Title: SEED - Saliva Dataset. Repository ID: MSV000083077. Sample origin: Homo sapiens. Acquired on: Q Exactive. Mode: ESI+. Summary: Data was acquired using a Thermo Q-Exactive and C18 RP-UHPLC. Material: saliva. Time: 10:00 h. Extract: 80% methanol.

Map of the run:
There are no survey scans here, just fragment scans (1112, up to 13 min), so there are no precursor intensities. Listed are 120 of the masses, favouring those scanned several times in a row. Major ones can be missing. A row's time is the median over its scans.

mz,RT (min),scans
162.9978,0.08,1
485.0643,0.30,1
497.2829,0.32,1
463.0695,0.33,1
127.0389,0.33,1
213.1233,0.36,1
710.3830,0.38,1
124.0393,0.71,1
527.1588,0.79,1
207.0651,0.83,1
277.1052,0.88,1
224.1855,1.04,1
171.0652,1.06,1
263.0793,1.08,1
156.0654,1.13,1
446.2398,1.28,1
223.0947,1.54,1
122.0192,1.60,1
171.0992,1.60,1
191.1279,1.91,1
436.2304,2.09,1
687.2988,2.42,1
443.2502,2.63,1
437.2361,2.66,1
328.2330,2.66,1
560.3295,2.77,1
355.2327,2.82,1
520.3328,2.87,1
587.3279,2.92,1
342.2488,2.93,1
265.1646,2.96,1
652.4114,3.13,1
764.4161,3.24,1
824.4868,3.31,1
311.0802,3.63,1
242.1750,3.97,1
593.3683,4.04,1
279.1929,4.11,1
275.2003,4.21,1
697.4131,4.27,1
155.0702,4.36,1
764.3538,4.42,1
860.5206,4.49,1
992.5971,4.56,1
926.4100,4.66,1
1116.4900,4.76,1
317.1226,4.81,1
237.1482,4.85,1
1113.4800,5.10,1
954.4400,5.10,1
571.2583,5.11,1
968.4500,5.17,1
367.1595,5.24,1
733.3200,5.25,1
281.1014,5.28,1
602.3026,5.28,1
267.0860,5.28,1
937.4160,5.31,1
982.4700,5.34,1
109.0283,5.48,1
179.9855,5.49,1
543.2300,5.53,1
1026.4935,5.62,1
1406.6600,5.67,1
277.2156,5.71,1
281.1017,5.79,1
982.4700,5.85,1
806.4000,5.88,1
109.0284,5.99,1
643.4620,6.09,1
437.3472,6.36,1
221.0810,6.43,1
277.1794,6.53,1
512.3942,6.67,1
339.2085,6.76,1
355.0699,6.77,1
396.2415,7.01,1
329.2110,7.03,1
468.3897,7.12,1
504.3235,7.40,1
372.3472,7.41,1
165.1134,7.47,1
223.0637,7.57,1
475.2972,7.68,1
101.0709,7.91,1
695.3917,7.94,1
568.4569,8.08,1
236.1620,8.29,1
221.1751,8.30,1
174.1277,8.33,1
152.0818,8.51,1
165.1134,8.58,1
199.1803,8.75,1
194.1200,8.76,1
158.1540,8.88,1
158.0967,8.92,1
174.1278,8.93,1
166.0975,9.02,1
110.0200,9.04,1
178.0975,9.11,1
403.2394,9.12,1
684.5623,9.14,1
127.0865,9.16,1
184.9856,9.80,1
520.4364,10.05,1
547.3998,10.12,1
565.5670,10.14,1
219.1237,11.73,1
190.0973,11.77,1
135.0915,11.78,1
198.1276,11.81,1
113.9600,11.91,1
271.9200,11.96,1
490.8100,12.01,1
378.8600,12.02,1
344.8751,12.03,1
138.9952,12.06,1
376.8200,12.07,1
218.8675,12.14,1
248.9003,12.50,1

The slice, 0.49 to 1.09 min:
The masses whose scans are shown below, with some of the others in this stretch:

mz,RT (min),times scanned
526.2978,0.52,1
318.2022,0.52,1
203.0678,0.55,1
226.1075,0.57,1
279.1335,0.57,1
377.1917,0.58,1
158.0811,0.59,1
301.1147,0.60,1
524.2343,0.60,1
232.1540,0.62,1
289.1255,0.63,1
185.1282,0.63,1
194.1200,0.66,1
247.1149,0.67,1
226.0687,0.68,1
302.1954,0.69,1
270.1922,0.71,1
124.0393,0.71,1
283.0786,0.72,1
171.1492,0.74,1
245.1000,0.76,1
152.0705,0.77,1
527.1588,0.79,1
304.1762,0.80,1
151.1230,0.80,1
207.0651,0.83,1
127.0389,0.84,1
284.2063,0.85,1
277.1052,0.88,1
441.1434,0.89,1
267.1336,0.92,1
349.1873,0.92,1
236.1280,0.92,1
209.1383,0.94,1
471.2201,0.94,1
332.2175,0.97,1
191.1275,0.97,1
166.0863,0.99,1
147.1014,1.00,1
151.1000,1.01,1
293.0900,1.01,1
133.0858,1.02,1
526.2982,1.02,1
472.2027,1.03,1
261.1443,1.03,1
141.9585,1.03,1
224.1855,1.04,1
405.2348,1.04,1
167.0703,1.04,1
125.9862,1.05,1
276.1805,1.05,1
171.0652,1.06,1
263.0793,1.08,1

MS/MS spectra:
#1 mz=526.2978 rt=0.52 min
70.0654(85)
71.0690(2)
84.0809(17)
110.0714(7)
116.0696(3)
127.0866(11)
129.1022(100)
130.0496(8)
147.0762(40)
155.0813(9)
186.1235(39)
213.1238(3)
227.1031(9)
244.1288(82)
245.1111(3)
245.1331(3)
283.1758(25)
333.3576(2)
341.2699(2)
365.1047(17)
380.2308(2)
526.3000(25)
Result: Ion C23H40N7O7+, likely [M+H]+ of C23H39N7O7; structure open. (p = 0.99). Class: Polypeptides.
Peaks: 70.0654 C4H8N+; 84.0809 C5H10N+; 110.0714 C5H8N3+; 127.0866 C6H11N2O+; 129.1022 C6H13N2O+; 130.0496 C5H8NO3+; 147.0762 C5H11N2O3+; 155.0813 C7H11N2O2+; 186.1235 C8H16N3O2+; 244.1288 C10H18N3O4+; 526.3000 C23H40N7O7+ (precursor)
Ranked candidates for C23H39N7O7 [M+H]+: NCCCCC(NC(=O)CNC(=O)C1CCCN1)C(=O)N1CCCC1C(=O)NC(CCC(N)=O)C(=O)O (in silico): 0.17; NCCCCC(NC(=O)C1CCCN1C(=O)CN)C(=O)N1CCCC1C(=O)NC(CCC(N)=O)C(=O)O (in silico): 0.03; none of these: 0.80

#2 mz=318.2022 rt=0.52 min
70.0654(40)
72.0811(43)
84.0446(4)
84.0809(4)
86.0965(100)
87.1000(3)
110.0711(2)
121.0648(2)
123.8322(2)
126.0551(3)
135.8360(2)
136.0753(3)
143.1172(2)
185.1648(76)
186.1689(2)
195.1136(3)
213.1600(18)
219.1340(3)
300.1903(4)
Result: Ion C14H28N3O5+, likely [M+H]+ of C14H27N3O5; structure open. (p = 0.98). Class: Polypeptides.
Peaks: 70.0654 C4H8N+; 72.0811 C4H10N+; 84.0446 C4H6NO+; 84.0809 C5H10N+; 86.0965 C5H12N+; 185.1648 C10H21N2O+; 213.1600 C11H21N2O2+
Ranked candidates for C14H27N3O5 [M+H]+: Val-Ile-Ser, CCC(C)C(NC(=O)C(N)C(C)C)C(=O)NC(CO)C(=O)O: 0.13; Val-Leu-Ser, CC(C)CC(NC(=O)C(N)C(C)C)C(=O)NC(CO)C(=O)O: 0.06; Ile-Val-Ser, CCC(C)C(N)C(=O)NC(C(=O)NC(CO)C(=O)O)C(C)C: 0.06; Leu-Val-Ser, CC(C)CC(N)C(=O)NC(C(=O)NC(CO)C(=O)O)C(C)C: 0.03; none of these: 0.72

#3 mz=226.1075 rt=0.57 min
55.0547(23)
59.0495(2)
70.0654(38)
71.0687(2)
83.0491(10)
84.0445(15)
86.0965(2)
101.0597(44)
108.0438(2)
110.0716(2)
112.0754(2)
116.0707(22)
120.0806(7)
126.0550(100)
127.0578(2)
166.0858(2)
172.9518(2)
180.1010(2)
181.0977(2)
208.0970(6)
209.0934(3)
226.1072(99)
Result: Ion C11H16NO4+, likely [M+H]+ of C11H15NO4; structure open. (p = 0.87).
Peaks: 55.0547 C4H7+; 70.0654 C4H8N+; 83.0491 C5H7O+; 84.0445 C4H6NO+; 101.0597 C5H9O2+; 116.0707 C5H10NO2+; 120.0806 C8H10N+; 126.0550 C6H8NO2+; 208.0970 C11H14NO3+ (H2O lost); 226.1072 C11H16NO4+ (precursor)
Ranked candidates for C11H15NO4 [M+H]+: 5-(3-hydroxy-2-methyl-4-oxo-1-pyridinyl)pentanoic acid, Cc1c(O)c(=O)ccn1CCCCC(=O)O: 0.09; Cc1cc(O)cc(=O)n1CCCCC(=O)O (in silico): 0.05; none of these: 0.86

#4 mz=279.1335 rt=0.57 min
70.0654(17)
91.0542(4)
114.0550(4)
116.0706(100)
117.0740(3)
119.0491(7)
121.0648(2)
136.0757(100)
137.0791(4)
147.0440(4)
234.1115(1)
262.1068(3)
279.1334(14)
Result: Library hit: tyrosyl-proline; C14H18N2O4; [M+H]+; NC(Cc1ccc(O)cc1)C(=O)N1CCCC1C(=O)O. Class: Organic acids and derivatives / Carboxylic acids and derivatives.
Peaks: 70.0654 C4H8N+ pyrrolinium (proline/pyrrolidine immonium); 91.0542 C7H7+ benzyl/tropylium; 114.0550 C5H8NO2+; 116.0706 C5H10NO2+; 119.0491 C8H7O+; 121.0648 C8H9O+; 136.0757 C8H10NO+ tyrosine immonium; 147.0440 C9H7O2+; 234.1115 C13H16NO3+ (CH3NO lost); 262.1068 C14H16NO4+ (NH3 lost); 279.1334 C14H19N2O4+ (precursor)

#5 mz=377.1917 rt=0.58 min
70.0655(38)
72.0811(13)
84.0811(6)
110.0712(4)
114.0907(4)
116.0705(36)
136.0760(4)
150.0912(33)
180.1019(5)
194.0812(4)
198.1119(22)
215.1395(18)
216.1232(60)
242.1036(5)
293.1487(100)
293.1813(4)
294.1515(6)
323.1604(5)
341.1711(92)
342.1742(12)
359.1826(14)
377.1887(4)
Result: Ion C16H29N2O8+, likely [M+H]+ of C16H28N2O8; structure open. (p = 0.90). Class: Carboxylic acids and derivatives.
Peaks: 70.0655 C4H8N+; 72.0811 C4H10N+; 84.0811 C5H10N+; 116.0705 C5H10NO2+; 150.0912 C9H12NO+; 180.1019 C10H14NO2+; 194.0812 C10H12NO3+; 198.1119 C10H16NO3+; 215.1395 C10H19N2O3+; 216.1232 C10H18NO4+; 293.1487 C15H21N2O4+; 323.1604 C16H23N2O5+ (3 H2O lost); 341.1711 C16H25N2O6+ (2 H2O lost); 359.1826 C16H27N2O7+ (H2O lost); 377.1887 C16H29N2O8+ (precursor)
Ranked candidates for C16H28N2O8 [M+H]+: CC(C)C(NCC(=O)C(O)C(O)C(O)CO)C(=O)N1CCCC1C(=O)O (in silico): 0.09; CC(C)C(NCC1(O)OC(CO)C(O)C1O)C(=O)N1CCCC1C(=O)O (in silico): 0.05; none of these: 0.86

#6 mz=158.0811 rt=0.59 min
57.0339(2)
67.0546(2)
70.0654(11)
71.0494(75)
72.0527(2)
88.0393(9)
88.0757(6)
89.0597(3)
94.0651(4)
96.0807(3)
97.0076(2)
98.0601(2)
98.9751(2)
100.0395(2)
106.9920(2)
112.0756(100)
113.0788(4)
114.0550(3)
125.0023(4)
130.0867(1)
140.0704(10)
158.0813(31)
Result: Ion C7H12NO3+, likely [M+H]+ of C7H11NO3; structure open. (p = 0.81).
Peaks: 70.0654 C4H8N+ (C3H4O3 lost); 71.0494 C4H7O+ (C3H5NO2 lost); 88.0393 C3H6NO2+ (C4H6O lost); 88.0757 C4H10NO+ (C3H2O2 lost); 94.0651 C6H8N+ (CH2O2 + H2O lost); 112.0756 C6H10NO+ (CH2O2 lost); 140.0704 C7H10NO2+ (H2O lost); 158.0813 C7H12NO3+ (precursor)

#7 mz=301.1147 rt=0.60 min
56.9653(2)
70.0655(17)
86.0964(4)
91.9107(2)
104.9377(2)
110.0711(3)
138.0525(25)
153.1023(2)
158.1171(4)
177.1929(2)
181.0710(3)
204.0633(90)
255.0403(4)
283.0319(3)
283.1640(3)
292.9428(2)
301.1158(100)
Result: Comes out with scan 4, and the two masses fit one molecule, C14H18N2O4, as [M+H]+ there and [M+Na]+ here. So this ion is probably C14H18N2NaO4+.
Peaks: 70.0655 C4H8N+; 138.0525 C5H9NNaO2+; 158.1171 C8H16NO2+; 204.0633 C9H11NNaO3+ (C5H7NO lost); 301.1158 C14H18N2NaO4+ (precursor)
Ranked candidates for C14H18N2O4 [M+Na]+: prolyltyrosine, O=C(O)C(Cc1ccc(O)cc1)NC(=O)C1CCCN1: 0.15; tyrosyl-proline, NC(Cc1ccc(O)cc1)C(=O)N1CCCC1C(=O)O: 0.14; none of these: 0.71

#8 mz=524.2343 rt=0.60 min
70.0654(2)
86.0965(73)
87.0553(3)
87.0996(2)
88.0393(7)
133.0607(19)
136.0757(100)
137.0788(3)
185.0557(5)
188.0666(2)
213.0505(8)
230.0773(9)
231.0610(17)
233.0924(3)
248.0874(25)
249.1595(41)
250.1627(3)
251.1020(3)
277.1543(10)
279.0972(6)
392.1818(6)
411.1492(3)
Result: Ion C23H34N5O9+, likely [M+H]+ of C23H33N5O9; structure open. (p = 0.99). Class: Polypeptides.
Peaks: 86.0965 C5H12N+; 88.0393 C3H6NO2+; 133.0607 C4H9N2O3+; 136.0757 C8H10NO+; 185.0557 C7H9N2O4+; 213.0505 C8H9N2O5+; 230.0773 C8H12N3O5+; 231.0610 C8H11N2O6+; 248.0874 C8H14N3O6+; 249.1595 C14H21N2O2+; 277.1543 C15H21N2O3+; 279.0972 C13H15N2O5+; 392.1818 C19H26N3O6+

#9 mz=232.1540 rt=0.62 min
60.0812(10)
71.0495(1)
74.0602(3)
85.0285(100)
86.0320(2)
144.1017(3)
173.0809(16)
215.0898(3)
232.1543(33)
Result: C11H22NO4, seen as [M]+: CAR 4:0. Belongs to acylcarnitine.
Peaks: 60.0812 C3H10N+; 71.0495 C4H7O+; 85.0285 C4H5O2+; 144.1017 C7H14NO2+ (C4H8O2 lost); 173.0809 C8H13O4+ (C3H9N lost); 232.1543 C11H22NO4+ (precursor)

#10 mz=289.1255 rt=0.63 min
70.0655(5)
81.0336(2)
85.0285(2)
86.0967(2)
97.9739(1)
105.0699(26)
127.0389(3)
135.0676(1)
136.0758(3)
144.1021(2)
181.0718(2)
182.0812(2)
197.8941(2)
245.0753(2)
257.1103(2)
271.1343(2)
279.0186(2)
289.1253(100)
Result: Small ions: 144.1021 C7H14NO2+, 136.0758 C8H10NO+, 105.0699 C8H9+, 86.0967 C5H12N+, 85.0285 C4H5O2+, 81.0336 C5H5O+, 70.0655 C4H8N+. Often a marker: 70.0655 (proline immonium); isomers are possible. Formula: undetermined. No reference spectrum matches.

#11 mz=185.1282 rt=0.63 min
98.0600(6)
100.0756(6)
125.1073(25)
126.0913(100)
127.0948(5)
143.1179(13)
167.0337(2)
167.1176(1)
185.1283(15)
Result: The ion is C9H17N2O2+. (p = 1.00).
Peaks: 98.0600 C5H8NO+ (C4H9NO lost); 100.0756 C5H10NO+ (C4H7NO lost); 125.1073 C7H13N2+ (C2H4O2 lost); 126.0913 C7H12NO+ (C2H5NO lost); 143.1179 C7H15N2O+ (C2H2O lost); 185.1283 C9H17N2O2+ (precursor)

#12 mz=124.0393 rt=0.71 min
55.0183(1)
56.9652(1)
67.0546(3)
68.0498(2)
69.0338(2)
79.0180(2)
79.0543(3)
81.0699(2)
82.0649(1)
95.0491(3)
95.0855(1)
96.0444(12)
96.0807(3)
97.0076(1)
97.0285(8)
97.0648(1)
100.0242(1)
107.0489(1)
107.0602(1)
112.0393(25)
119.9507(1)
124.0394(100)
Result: The ion is C6H6NO2+. (p = 1.00).
Peaks: 68.0498 C4H6N+ (C2O2 lost); 69.0338 C4H5O+ (C2HNO lost); 79.0180 C5H3O+ (CH3NO lost); 96.0444 C5H6NO+ (CO lost); 97.0285 C5H5O2+ (HCN lost); 124.0394 C6H6NO2+ (precursor)

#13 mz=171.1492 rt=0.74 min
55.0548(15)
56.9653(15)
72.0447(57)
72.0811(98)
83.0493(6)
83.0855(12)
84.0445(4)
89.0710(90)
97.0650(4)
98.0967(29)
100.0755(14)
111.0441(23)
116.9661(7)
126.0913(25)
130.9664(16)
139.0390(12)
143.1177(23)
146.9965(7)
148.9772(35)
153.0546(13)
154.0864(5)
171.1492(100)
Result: Ion C9H19N2O+, likely [M+H]+ of C9H18N2O; structure open. (p = 0.97).
Peaks: 55.0548 C4H7+; 72.0447 C3H6NO+ (C6H13N lost); 72.0811 C4H10N+ (C5H9NO lost); 83.0493 C5H7O+ (C4H12N2 lost); 83.0855 C6H11+ (C3H8N2O lost); 84.0445 C4H6NO+ (C5H13N lost); 89.0710 C3H9N2O+ (C6H10 lost); 97.0650 C6H9O+ (C3H10N2 lost); 98.0967 C6H12N+ (C3H7NO lost); 100.0755 C5H10NO+ (C4H9N lost); 126.0913 C7H12NO+ (C2H7N lost); 143.1177 C7H15N2O+ (C2H4 lost); 171.1492 C9H19N2O+ (precursor)

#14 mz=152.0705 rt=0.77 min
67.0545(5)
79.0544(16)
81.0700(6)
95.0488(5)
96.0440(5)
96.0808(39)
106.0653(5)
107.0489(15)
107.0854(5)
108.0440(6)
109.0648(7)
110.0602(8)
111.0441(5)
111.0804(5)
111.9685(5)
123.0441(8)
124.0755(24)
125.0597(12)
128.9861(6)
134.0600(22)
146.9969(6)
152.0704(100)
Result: The ion is C8H10NO2+. (p = 1.00).
Peaks: 67.0545 C5H7+ (C3H3NO2 lost); 79.0544 C6H7+ (C2H3NO2 lost); 81.0700 C6H9+ (C2HNO2 lost); 95.0488 C6H7O+ (C2H3NO lost); 96.0440 C5H6NO+ (C3H4O lost); 96.0808 C6H10N+ (C2O2 lost); 106.0653 C7H8N+ (CH2O2 lost); 107.0489 C7H7O+ (CH3NO lost); 108.0440 C6H6NO+ (C2H4O lost); 109.0648 C7H9O+ (HNCO lost); 110.0602 C6H8NO+ (C2H2O lost); 111.0441 C6H7O2+ (C2H3N lost); 123.0441 C7H7O2+ (CH3N lost); 124.0755 C7H10NO+ (CO lost); 125.0597 C7H9O2+ (HCN lost); 134.0600 C8H8NO+ (H2O lost); 152.0704 C8H10NO2+ (precursor)

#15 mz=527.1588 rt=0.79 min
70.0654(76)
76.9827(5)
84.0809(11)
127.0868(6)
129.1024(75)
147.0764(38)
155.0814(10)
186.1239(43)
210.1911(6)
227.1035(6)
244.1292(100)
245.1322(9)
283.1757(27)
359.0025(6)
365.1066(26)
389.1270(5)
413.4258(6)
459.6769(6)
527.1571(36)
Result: Losses from the precursor: C6H10O5 to 365.1066. Small ions: 155.0814 C7H11N2O2+, 147.0764 C5H11N2O3+, 129.1024 C6H13N2O+, 127.0868 C6H11N2O+, 84.0809 C5H10N+, 70.0654 C4H8N+. Often a marker: 70.0654 (proline immonium); isomers are possible. Formula candidates: C25H27N4O7S+ 0.09. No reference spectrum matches.

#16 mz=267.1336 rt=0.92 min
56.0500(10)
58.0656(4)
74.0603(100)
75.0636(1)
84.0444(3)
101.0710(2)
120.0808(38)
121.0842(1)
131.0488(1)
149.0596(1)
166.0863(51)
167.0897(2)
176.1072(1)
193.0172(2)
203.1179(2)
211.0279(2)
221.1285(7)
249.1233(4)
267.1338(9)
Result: Putatively H-Thr-Phe-OH (C13H18N2O4, [M+H]+): CC(O)C(N)C(=O)NC(Cc1ccccc1)C(=O)O. Compound class: Carboxylic acids and derivatives.
Peaks: 56.0500 C3H6N+; 58.0656 C3H8N+; 74.0603 C3H8NO+; 84.0444 C4H6NO+; 101.0710 C4H9N2O+; 120.0808 C8H10N+ phenylalanine immonium; 131.0488 C9H7O+; 149.0596 C9H9O2+; 166.0863 C9H12NO2+; 176.1072 C11H14NO+ (C2H5NO3 lost); 203.1179 C12H15N2O+ (CH2O2 + H2O lost); 221.1285 C12H17N2O2+ (CH2O2 lost); 249.1233 C13H17N2O3+ (H2O lost); 267.1338 C13H19N2O4+ (precursor)

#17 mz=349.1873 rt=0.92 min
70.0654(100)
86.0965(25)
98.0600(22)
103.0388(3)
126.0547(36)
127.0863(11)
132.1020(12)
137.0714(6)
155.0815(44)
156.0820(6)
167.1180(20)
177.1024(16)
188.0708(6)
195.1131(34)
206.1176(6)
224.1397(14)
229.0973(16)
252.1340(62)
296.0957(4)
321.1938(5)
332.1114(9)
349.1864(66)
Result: Ion C17H25N4O4+, likely [M+H]+ of C17H24N4O4; structure open. (p = 0.93).
Peaks: 70.0654 C4H8N+; 86.0965 C5H12N+; 98.0600 C5H8NO+; 126.0547 C6H8NO2+; 127.0863 C6H11N2O+; 132.1020 C6H14NO2+; 137.0714 C7H9N2O+; 155.0815 C7H11N2O2+; 167.1180 C9H15N2O+; 177.1024 C10H13N2O+; 188.0708 C11H10NO2+; 195.1131 C10H15N2O2+; 206.1176 C12H16NO2+; 224.1397 C11H18N3O2+; 229.0973 C13H13N2O2+; 252.1340 C12H18N3O3+ (C5H7NO lost); 349.1864 C17H25N4O4+ (precursor)
Ranked candidates: O=C1NCC(=O)N2CCCC2C(=O)N2CCCC2C(=O)N2CCCC12 as [M+H]+ (in silico): 0.14; O=C(O)C1CCCN1C(=O)CNC(=O)C1CCCN1C(=O)C1CCCN1 as [M+H-H2O]+ (in silico): 0.04; none of these: 0.82

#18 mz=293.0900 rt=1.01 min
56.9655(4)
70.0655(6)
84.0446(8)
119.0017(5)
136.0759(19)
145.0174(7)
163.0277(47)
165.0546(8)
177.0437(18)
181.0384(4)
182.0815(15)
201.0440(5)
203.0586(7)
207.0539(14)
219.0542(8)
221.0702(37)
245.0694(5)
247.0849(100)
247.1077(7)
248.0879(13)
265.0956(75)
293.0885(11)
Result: Losses from the precursor: CO to 265.0956, CH2O2 to 247.0849. Small ions: 136.0759 C8H10NO+, 84.0446 C4H6NO+, 70.0655 C4H8N+. Often a marker: 136.0759 (tyrosine immonium); isomers are possible. Formula: undetermined. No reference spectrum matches.

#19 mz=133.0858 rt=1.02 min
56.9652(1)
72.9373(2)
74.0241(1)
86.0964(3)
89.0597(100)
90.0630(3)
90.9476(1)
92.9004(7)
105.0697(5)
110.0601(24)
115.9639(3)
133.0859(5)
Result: [M+H]+ of C6H12O3; a weak lead is Paraldehyde, CC1OC(C)OC(C)O1 or something close to it. (p = 0.51).
Peaks: 89.0597 C4H9O2+ (C2H4O lost); 133.0859 C6H13O3+ (precursor)
Ranked candidates for C6H12O3 [M+H]+: Paraldehyde, CC1OC(C)OC(C)O1: 0.16; 9-Crown-3, C1COCCOCCO1: 0.16; none of these: 0.68

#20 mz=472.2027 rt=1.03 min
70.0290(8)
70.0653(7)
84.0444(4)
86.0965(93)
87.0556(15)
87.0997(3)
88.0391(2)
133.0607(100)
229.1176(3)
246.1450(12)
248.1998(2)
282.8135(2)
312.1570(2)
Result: Best ion formula, uncertain: C19H30N5O9+. (p = 0.61).
Peaks: 70.0290 C3H4NO+; 70.0653 C4H8N+; 86.0965 C5H12N+; 87.0556 C3H7N2O+; 133.0607 C4H9N2O3+; 246.1450 C10H20N3O4+
Ranked candidates for C19H29N5O9 [M+H]+: CC(C)CC(NC(=O)C(CC(=O)O)NC(=O)C1CCC(=O)N1)C(=O)NC(CC(N)=O)C(=O)O (in silico): 0.15; none of these: 0.85

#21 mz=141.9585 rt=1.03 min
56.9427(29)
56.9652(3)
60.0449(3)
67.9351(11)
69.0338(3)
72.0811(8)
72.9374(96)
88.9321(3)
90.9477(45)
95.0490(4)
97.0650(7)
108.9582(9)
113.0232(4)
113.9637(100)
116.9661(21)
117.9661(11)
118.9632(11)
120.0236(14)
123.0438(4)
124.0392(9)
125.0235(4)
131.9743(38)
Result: Likely inorganic or metal-containing ion. (p = 0.80)

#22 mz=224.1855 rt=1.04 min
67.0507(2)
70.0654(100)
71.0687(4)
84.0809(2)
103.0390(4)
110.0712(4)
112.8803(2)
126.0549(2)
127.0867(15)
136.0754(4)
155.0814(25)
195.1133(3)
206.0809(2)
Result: Best ion formula, uncertain: C10H26NO4+. A better scan would help confirm this. (p = 0.71).
Peaks: 70.0654 C4H8N+; 103.0390 C4H7O3+
Ranked candidates for C10H22O4 [M+NH4]+: Triethylene glycol monobutyl ether, CCCCOCCOCCOCCO: 0.10; none of these: 0.90

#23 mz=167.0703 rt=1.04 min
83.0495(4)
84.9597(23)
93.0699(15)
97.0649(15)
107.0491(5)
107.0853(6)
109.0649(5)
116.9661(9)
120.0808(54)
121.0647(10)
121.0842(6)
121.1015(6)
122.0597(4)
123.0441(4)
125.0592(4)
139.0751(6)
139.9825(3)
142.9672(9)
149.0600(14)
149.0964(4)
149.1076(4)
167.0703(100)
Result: Losses from the precursor: H2O to 149.0600, CO to 139.0751, CH2O2 to 121.0647, C2H2O3 to 93.0699. Small ions: 123.0441 C7H7O2+, 121.0647 C8H9O+, 109.0649 C7H9O+, 107.0853 C8H11+, 107.0491 C7H7O+, 97.0649 C6H9O+, 93.0699 C7H9+, 83.0495 C5H7O+. Formula: undetermined. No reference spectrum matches.

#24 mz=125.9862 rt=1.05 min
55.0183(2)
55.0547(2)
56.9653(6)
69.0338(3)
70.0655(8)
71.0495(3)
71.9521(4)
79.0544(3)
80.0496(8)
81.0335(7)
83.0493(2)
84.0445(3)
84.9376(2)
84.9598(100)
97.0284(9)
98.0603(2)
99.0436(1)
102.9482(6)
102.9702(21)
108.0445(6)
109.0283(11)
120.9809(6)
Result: Probably not a sample metabolite as such: calcium adduct ion, CaC3H4NO2+. (p = 0.65)

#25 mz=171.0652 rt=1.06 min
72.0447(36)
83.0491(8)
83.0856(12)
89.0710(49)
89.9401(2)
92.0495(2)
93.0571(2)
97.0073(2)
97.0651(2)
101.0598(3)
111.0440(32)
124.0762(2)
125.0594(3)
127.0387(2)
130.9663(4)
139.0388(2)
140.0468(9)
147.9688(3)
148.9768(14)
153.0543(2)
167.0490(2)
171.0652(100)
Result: Ion C8H11O4+, likely [M+H]+ of C8H10O4; structure open.

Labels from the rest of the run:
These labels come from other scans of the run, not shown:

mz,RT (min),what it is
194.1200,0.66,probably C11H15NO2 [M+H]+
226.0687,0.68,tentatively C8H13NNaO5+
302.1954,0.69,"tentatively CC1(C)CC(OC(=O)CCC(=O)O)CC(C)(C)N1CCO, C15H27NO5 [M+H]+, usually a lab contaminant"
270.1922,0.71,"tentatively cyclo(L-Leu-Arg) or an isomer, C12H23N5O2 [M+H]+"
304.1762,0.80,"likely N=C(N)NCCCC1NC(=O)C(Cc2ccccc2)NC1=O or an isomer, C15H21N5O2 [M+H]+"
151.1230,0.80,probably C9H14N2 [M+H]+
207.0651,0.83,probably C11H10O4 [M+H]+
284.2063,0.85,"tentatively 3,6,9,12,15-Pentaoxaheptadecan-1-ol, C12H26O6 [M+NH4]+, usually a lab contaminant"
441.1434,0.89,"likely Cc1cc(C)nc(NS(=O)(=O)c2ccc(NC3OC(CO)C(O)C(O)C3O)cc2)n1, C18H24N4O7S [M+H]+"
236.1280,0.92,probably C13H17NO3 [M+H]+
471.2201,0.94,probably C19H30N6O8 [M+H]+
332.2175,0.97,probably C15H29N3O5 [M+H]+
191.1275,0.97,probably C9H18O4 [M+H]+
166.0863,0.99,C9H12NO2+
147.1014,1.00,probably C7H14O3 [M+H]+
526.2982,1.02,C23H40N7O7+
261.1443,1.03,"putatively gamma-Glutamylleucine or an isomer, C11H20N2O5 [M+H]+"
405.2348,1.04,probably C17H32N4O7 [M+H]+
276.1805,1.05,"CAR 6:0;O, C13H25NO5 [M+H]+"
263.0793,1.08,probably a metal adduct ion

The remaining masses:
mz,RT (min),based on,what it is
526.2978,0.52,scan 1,probably C23H39N7O7 [M+H]+
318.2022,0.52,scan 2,probably C14H27N3O5 [M+H]+
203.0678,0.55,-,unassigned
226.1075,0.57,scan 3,probably C11H15NO4 [M+H]+
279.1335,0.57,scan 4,"putatively tyrosyl-proline, C14H18N2O4 [M+H]+"
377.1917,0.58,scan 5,probably C16H28N2O8 [M+H]+
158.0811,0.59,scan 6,probably C7H11NO3 [M+H]+
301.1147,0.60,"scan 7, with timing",probably [M+Na]+ of the molecule that gives 279.1335 (putatively tyrosyl-proline)
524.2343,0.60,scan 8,probably C23H33N5O9 [M+H]+
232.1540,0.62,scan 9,"putatively CAR 4:0, C11H22NO4 [M]+"
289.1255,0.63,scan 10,unassigned
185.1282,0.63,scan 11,C9H17N2O2+
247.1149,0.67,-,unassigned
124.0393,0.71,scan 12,C6H6NO2+
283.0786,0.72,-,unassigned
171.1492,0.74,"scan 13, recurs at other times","probably C9H18N2O [M+H]+ (perhaps background, or a peak's tail)"
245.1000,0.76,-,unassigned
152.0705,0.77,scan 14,C8H10NO2+
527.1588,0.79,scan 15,unassigned
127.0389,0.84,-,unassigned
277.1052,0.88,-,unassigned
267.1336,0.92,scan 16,"putatively H-Thr-Phe-OH, C13H18N2O4 [M+H]+"
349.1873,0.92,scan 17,probably C17H24N4O4 [M+H]+
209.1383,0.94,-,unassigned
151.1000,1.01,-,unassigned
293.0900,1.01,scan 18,unassigned
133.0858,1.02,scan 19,"tentatively Paraldehyde or an isomer, C6H12O3 [M+H]+"
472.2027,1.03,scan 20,tentatively C19H30N5O9+
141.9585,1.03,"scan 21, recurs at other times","probably an inorganic or metal-containing ion (perhaps background, or a peak's tail)"
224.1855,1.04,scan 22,tentatively C10H26NO4+
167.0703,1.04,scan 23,unassigned
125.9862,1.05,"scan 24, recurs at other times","probably a calcium adduct ion (perhaps background, or a peak's tail)"
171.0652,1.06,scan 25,probably C8H10O4 [M+H]+

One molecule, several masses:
- At 0.57 min, 2 masses probably come from one molecule, putatively tyrosyl-proline (C14H18N2O4): 279.1335 [M+H]+ and 301.1147 [M+Na]+.